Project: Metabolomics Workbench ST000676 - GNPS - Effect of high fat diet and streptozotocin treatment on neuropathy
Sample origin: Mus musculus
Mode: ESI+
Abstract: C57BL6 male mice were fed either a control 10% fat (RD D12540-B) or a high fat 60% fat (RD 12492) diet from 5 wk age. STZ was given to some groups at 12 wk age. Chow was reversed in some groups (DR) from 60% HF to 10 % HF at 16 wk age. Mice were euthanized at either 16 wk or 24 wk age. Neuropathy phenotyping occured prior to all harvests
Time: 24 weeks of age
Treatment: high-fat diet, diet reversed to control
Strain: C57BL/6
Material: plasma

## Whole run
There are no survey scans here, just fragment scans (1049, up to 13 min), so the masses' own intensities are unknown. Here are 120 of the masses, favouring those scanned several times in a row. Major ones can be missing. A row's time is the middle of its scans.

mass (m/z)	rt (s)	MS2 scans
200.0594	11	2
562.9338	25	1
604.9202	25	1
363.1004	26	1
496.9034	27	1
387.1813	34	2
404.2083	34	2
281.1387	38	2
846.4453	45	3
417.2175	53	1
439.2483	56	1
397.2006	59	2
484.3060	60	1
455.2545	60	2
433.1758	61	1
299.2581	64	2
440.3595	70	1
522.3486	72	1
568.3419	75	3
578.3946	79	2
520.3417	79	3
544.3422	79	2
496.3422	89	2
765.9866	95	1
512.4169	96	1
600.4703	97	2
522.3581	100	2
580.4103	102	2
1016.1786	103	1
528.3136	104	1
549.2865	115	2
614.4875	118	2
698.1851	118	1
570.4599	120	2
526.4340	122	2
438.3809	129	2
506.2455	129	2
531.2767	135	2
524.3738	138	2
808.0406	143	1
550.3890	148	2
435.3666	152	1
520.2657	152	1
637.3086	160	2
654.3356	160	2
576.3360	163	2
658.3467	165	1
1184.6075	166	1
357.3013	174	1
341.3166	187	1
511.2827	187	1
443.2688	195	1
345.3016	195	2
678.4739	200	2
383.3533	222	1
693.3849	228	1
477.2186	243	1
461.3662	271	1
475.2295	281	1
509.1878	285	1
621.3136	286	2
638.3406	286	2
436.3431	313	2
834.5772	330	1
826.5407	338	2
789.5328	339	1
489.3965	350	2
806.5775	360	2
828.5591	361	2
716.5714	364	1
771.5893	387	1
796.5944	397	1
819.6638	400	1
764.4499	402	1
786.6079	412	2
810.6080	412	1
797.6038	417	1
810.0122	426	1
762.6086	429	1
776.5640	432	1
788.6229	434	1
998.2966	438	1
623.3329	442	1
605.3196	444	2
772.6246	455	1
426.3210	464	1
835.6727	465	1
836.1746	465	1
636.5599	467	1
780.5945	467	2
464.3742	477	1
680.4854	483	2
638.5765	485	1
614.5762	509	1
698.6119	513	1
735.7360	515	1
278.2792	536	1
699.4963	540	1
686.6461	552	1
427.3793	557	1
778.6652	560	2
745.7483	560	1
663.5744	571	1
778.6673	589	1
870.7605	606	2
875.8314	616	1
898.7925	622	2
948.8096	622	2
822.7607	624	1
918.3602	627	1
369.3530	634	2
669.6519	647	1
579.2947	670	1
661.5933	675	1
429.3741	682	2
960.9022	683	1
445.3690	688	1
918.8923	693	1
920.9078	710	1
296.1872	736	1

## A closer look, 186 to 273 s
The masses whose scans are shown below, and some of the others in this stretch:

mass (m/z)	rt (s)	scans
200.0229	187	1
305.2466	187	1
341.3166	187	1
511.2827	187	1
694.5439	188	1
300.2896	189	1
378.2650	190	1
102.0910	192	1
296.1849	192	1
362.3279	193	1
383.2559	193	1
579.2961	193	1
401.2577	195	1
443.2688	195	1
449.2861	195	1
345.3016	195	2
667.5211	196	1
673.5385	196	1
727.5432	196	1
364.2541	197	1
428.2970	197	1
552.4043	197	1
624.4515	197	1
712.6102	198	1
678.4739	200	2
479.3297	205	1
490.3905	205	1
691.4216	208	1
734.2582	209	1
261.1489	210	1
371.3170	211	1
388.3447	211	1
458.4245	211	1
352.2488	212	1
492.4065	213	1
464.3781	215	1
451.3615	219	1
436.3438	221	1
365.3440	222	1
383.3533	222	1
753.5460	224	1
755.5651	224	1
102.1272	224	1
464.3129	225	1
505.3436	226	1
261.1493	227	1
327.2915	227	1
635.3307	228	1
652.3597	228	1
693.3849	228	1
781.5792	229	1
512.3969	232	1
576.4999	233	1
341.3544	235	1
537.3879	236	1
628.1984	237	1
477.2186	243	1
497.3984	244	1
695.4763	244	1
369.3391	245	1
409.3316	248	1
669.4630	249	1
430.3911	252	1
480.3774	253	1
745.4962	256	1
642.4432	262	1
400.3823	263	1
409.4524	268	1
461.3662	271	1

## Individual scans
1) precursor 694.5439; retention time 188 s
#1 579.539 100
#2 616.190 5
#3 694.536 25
Tentative composition C37H77NO8P+. This scan alone may not settle the call.

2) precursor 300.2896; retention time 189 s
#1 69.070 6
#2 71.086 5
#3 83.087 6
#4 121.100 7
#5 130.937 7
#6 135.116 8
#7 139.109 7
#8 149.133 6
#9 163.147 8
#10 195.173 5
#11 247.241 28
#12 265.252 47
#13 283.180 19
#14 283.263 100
Composition C18H38NO2+; not identified further. Estimated probability 1.00.
Annotated peaks:
- 283.263: C18H35O2+ loss of NH3
- 265.252: C18H33O+ loss of H2O + NH3
- 247.241: C18H31+ loss of 2 H2O + NH3
- 163.147: C12H19+
- 149.133: C11H17+
- 135.116: C10H15+
- 121.100: C9H13+
- 71.086: C5H11+
- 69.070: C5H9+

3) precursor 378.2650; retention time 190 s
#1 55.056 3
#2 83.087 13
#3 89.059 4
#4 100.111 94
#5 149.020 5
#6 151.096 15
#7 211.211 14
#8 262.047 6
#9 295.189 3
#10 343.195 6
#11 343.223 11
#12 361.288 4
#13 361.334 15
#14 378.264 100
Tentative composition C22H36NO4+. This scan alone may not settle the call. Estimated probability 0.85.
Annotated peaks:
- 378.264: C22H36NO4+ precursor
- 343.223: C22H31O3+ loss of H2O + NH3
- 151.096: C6H15O4+
- 100.111: C6H14N+

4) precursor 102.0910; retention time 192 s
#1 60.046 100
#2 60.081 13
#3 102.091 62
Tentative composition C5H12NO+.

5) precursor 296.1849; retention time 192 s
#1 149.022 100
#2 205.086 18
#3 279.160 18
Likely Dibutyl phthalate, CCCCOC(=O)c1ccccc1C(=O)OCCCC or a close isomer (C16H22O4, [M+NH4]+). Estimated probability 0.90. Likely class: Benzene and substituted derivatives.
Annotated peaks:
- 279.160: C16H23O4+ loss of NH3
- 149.022: C8H5O3+
Ranked candidates for C16H22O4 [M+NH4]+:
- Dibutyl phthalate, CCCCOC(=O)c1ccccc1C(=O)OCCCC (0.45)
- Diisobutyl phthalate, CC(C)COC(=O)c1ccccc1C(=O)OCC(C)C (0.03)
- something else (0.52)

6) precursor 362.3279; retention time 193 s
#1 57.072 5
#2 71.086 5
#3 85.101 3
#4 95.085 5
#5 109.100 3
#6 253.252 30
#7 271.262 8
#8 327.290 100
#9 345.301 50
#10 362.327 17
Likely the lipid MG 17:0 (C20H40O4, [M+NH4]+). Estimated probability 0.83.
Annotated peaks:
- 362.327: C20H44NO4+ precursor
- 345.301: C20H41O4+ loss of NH3
- 327.290: C20H39O3+ loss of H2O + NH3
- 271.262: C17H35O2+ loss of C3H9NO2
- 253.252: C17H33O+
- 95.085: C7H11+
- 71.086: C5H11+

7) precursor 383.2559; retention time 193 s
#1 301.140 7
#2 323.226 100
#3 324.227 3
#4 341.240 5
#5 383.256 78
Elutes with scan 6, and together they fit one molecule, C20H40O4, as [M+NH4]+ there and [M+K]+ here. So this ion is probably C20H40KO4+.

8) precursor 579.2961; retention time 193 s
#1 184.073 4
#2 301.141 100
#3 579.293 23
Composition C32H44NaO8+; not identified further. This scan alone may not settle the call. Estimated probability 0.94.

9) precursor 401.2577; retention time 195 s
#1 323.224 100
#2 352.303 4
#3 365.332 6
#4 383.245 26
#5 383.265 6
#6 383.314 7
Mass differences fit H2O to 383.245. Ranked ion formulas (unconfirmed): C21H37O7+, score 0.81; C22H33N4O3+, score 0.19. Top candidate: [M+H]+ of C21H36O7. Assuming C21H37O7+: peaks explained: 383.245 C21H35O6+, 323.224 C19H31O4+.

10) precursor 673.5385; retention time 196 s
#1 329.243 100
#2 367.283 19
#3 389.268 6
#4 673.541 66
Ranked ion formulas (unconfirmed): C37H73N2O8+, score 0.09.

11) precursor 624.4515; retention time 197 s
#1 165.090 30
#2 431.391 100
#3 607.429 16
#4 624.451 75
Likely formula C35H58O8 ([M+NH4]+, ion C35H62NO8+). Estimated probability 0.93. Likely class: Prenol lipids. This scan alone may not settle the call.
Annotated peaks:
- 624.451: C35H62NO8+ precursor
- 431.391: C29H51O2+
- 165.090: C10H13O2+
Ranked candidates for C35H58O8 [M+NH4]+:
- Cc1c(C)c2c(c(C)c1OC1OC(C(=O)O)C(O)C(O)C1O)CCC(C)(CCCC(C)CCCC(C)CCCC(C)C)O2 (in silico) (0.20)
- something else (0.80)

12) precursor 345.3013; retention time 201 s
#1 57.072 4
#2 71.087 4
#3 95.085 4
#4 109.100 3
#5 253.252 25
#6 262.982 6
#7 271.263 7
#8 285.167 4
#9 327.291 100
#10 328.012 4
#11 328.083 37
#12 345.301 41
Comes out with scan 6, and together they fit one molecule, C20H40O4, as [M+NH4]+ there and [M+H]+ here. Tentatively the lipid MG 17:0 (C20H40O4, [M+H]+). Estimated probability 0.61.
Annotated peaks:
- 345.301: C20H41O4+ precursor
- 327.291: C20H39O3+ loss of H2O
- 271.263: C17H35O2+ loss of C3H6O2
- 253.252: C17H33O+ loss of C3H8O3

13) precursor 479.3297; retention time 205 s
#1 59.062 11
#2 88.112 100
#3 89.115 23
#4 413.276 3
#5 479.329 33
Fragments with one fitting formula: 88.112 C5H14N+, 59.062 C2H7N2+. Ranked ion formulas (unconfirmed): C30H43N2O3+, score 0.12.

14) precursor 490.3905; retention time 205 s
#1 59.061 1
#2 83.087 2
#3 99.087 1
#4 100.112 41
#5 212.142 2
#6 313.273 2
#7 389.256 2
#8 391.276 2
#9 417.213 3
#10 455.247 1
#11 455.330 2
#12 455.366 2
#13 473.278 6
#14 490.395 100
Fragments with one fitting formula: 100.112 C6H14N+. Ranked ion formulas (unconfirmed): C30H52NO4+, score 0.21.

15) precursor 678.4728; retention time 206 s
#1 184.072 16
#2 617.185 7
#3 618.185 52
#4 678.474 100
Tentative composition C35H69NO9P+.

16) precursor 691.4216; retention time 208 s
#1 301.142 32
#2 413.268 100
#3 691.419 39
Composition C40H60NaO8+; not identified further. This scan alone may not settle the call. Estimated probability 0.90.

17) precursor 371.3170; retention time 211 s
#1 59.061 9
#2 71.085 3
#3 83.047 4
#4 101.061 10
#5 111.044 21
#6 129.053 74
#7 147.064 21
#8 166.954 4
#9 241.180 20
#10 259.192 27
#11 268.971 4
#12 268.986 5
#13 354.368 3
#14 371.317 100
[M+H]+ of C22H42O4; best candidate, uncertain: Di(2-ethylhexyl) adipate, CCCCC(CC)COC(=O)CCCCC(=O)OCC(CC)CCCC. Estimated probability 0.57. Likely class: Fatty Acyls.
Annotated peaks:
- 371.317: C22H43O4+ precursor
- 259.192: C14H27O4+
- 241.180: C14H25O3+
- 147.064: C6H11O4+
- 129.053: C6H9O3+
- 111.044: C6H7O2+
- 71.085: C5H11+
Ranked candidates for C22H42O4 [M+H]+:
- Di(2-ethylhexyl) adipate, CCCCC(CC)COC(=O)CCCCC(=O)OCC(CC)CCCC (0.57)
- Dioctyl adipate, CCCCCCCCOC(=O)CCCCC(=O)OCCCCCCCC (0.12)
- bis(6-methylheptyl) hexanedioate, CC(C)CCCCCOC(=O)CCCCC(=O)OCCCCCC(C)C (0.04)
- something else (0.27)

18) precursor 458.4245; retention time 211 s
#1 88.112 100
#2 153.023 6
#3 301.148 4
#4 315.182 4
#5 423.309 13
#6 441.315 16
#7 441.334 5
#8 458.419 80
Fragments with one fitting formula: 88.112 C5H14N+. Ranked ion formulas (unconfirmed): C27H56NO4+, score 0.10.

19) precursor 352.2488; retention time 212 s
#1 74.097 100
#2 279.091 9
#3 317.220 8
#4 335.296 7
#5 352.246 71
Composition C20H34NO4+; not identified further. This scan alone may not settle the call. Estimated probability 0.93.
Annotated peaks:
- 352.246: C20H34NO4+ precursor
- 74.097: C4H12N+

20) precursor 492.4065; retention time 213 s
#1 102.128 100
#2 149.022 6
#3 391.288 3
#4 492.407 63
Tentative composition C30H54NO4+. Estimated probability 0.81.

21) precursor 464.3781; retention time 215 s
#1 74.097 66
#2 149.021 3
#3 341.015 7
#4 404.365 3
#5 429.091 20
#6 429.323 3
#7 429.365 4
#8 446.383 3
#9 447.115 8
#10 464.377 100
Tentative composition C28H50NO4+. Estimated probability 0.76. Likely class: Steroids and steroid derivatives.
Annotated peaks:
- 464.377: C28H50NO4+ precursor
- 74.097: C4H12N+

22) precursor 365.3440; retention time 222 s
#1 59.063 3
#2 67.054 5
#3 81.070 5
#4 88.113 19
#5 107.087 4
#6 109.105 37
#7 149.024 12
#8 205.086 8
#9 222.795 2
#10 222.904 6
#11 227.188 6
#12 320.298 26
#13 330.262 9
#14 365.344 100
Tentative composition C24H45O2+. Another ion of the same compound would help confirm this.

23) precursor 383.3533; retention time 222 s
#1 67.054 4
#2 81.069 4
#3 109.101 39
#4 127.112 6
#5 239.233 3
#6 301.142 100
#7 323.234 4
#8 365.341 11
Tentative composition C24H47O3+.

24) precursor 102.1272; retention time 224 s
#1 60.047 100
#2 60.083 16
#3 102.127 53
Tentative composition C6H16N+.

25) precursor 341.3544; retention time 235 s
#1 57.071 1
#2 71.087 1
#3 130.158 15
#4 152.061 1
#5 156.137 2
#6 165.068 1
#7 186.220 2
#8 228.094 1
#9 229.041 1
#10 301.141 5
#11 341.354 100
Likely formula C21H44N2O ([M+H]+, ion C21H45N2O+). Estimated probability 0.96. Likely class: Organic carbonic acids and derivatives.
Annotated peaks:
- 341.354: C21H45N2O+ precursor
- 186.220: C12H28N+
- 156.137: C9H18NO+
- 130.158: C8H20N+
- 57.071: C4H9+
Ranked candidates for C21H44N2O [M+H]+:
- 1,1-dibutyl-3-dodecylurea, CCCCCCCCCCCCNC(=O)N(CCCC)CCCC (0.46)
- something else (0.54)

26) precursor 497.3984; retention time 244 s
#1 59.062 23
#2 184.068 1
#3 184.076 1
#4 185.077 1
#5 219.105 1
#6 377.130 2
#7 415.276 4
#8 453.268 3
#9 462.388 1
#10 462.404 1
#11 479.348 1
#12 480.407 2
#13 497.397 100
Composition C28H53N2O5+; not identified further. Another ion of the same compound would help confirm this. Estimated probability 0.95.
Annotated peaks:
- 497.397: C28H53N2O5+ precursor
- 59.062: C2H7N2+

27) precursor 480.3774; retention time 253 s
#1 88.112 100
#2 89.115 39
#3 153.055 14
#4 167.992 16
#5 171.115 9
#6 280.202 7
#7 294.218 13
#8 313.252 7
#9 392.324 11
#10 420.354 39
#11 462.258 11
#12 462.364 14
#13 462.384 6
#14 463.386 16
Mass differences fit H2O to 462.364, C2H4O2 to 420.354. Fragments with one fitting formula: 88.112 C5H14N+.

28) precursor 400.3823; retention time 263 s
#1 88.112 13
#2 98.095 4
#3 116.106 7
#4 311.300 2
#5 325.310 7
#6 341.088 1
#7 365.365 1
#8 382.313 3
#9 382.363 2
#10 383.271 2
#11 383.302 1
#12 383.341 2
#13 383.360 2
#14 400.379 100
Likely formula C24H49NO3 ([M+H]+, ion C24H50NO3+). Estimated probability 0.92. Likely class: Fatty Acyls.
Annotated peaks:
- 400.379: C24H50NO3+ precursor
- 325.310: C21H41O2+ loss of C3H9NO
- 116.106: C6H14NO+
- 98.095: C6H12N+
- 88.112: C5H14N+

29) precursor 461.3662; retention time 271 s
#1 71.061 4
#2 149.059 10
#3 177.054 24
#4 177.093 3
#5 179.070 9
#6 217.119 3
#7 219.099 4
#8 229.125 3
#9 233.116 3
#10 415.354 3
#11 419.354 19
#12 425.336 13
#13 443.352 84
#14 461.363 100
Composition C29H49O4+; not identified further. Estimated probability 0.99. Likely class: Prenol lipids.
Annotated peaks:
- 461.363: C29H49O4+ precursor
- 443.352: C29H47O3+ loss of H2O
- 419.354: C27H47O3+ loss of C2H2O
- 179.070: C10H11O3+
- 177.054: C10H9O3+
- 149.059: C9H9O2+
Ranked candidates for C29H48O4 [M+H]+:
- Cc1c(C)c2c(c(C(=O)O)c1O)CCC(C)(CCCC(C)CCCC(C)CCCC(C)C)O2 (0.27)
- Cc1c(O)c(C)c(C(=O)O)c2c1CCC(C)(CCCC(C)CCCC(C)CCCC(C)C)O2 (0.23)
- Cc1c(O)c(C(=O)O)c(C)c2c1CCC(C)(CCCC(C)CCCC(C)CCCC(C)C)O2 (in silico) (0.05)
- CCCCCCCCCCCCCCCCC1(C)CCc2c(c(C)c(C)c(O)c2C(=O)O)O1 (0.04)
- something else (0.41)

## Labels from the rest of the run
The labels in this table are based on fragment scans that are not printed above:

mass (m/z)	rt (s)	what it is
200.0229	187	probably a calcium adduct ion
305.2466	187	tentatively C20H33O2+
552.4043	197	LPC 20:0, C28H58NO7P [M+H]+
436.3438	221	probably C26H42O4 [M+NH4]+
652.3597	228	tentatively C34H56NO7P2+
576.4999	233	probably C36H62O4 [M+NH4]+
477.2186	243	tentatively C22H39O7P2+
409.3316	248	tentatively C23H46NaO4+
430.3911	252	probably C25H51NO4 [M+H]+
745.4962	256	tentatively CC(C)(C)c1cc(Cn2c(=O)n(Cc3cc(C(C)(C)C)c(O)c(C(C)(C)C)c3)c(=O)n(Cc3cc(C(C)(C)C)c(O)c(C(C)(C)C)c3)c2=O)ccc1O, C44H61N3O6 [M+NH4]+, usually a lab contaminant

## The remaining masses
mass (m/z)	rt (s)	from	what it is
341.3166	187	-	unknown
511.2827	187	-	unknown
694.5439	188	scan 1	tentatively C37H77NO8P+
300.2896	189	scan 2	C18H38NO2+
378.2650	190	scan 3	tentatively C22H36NO4+
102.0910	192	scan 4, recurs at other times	tentatively C5H12NO+ (perhaps background, or a peak's tail)
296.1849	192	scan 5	likely Dibutyl phthalate or an isomer, C16H22O4 [M+NH4]+, usually a lab contaminant
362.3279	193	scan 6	likely MG 17:0, C20H40O4 [M+NH4]+
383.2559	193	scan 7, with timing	probably [M+K]+ of the molecule that gives 362.3279 (likely MG 17:0)
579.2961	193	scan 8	probably C32H44NaO8+
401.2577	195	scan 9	unknown
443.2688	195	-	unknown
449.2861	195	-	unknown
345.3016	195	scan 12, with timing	probably [M+H]+ of the molecule that gives 362.3279 (likely MG 17:0)
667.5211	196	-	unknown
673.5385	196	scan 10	unknown
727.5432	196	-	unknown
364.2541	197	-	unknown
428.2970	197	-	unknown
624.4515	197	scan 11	probably C35H58O8 [M+NH4]+
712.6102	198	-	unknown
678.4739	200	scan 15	tentatively C35H69NO9P+
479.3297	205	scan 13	unknown
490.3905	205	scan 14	unknown
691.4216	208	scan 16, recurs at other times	probably C40H60NaO8+ (perhaps background, or a peak's tail)
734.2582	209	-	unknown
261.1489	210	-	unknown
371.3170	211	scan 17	tentatively Di(2-ethylhexyl) adipate, C22H42O4 [M+H]+, usually a lab contaminant
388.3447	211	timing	probably [M+NH4]+ of the molecule that gives 371.3170 (tentatively Di(2-ethylhexyl) adipate), usually a lab contaminant
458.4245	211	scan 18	unknown
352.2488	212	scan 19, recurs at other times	probably C20H34NO4+ (perhaps background, or a peak's tail)
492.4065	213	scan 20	tentatively C30H54NO4+
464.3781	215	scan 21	tentatively C28H50NO4+
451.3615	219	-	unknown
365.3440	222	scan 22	tentatively C24H45O2+
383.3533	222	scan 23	tentatively C24H47O3+
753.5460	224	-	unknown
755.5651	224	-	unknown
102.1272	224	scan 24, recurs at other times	tentatively C6H16N+ (perhaps background, or a peak's tail)
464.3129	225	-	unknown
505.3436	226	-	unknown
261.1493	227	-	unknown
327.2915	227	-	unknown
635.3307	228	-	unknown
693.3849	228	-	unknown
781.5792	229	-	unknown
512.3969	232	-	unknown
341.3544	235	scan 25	probably C21H44N2O [M+H]+
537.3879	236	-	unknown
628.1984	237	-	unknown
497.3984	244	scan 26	probably C28H53N2O5+
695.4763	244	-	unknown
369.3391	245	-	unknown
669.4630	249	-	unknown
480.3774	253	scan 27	unknown
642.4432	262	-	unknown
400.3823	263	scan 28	probably C24H49NO3 [M+H]+
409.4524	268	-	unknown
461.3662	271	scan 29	C29H49O4+

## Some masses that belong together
- At 193 s, 3 masses probably come from one molecule, likely MG 17:0 (C20H40O4): 362.3279 [M+NH4]+, 345.3016 [M+H]+ and 383.2559 [M+K]+.
- At 211 s, 2 masses probably come from one molecule, tentatively Di(2-ethylhexyl) adipate (C22H42O4), usually a lab contaminant: 371.3170 [M+H]+ and 388.3447 [M+NH4]+.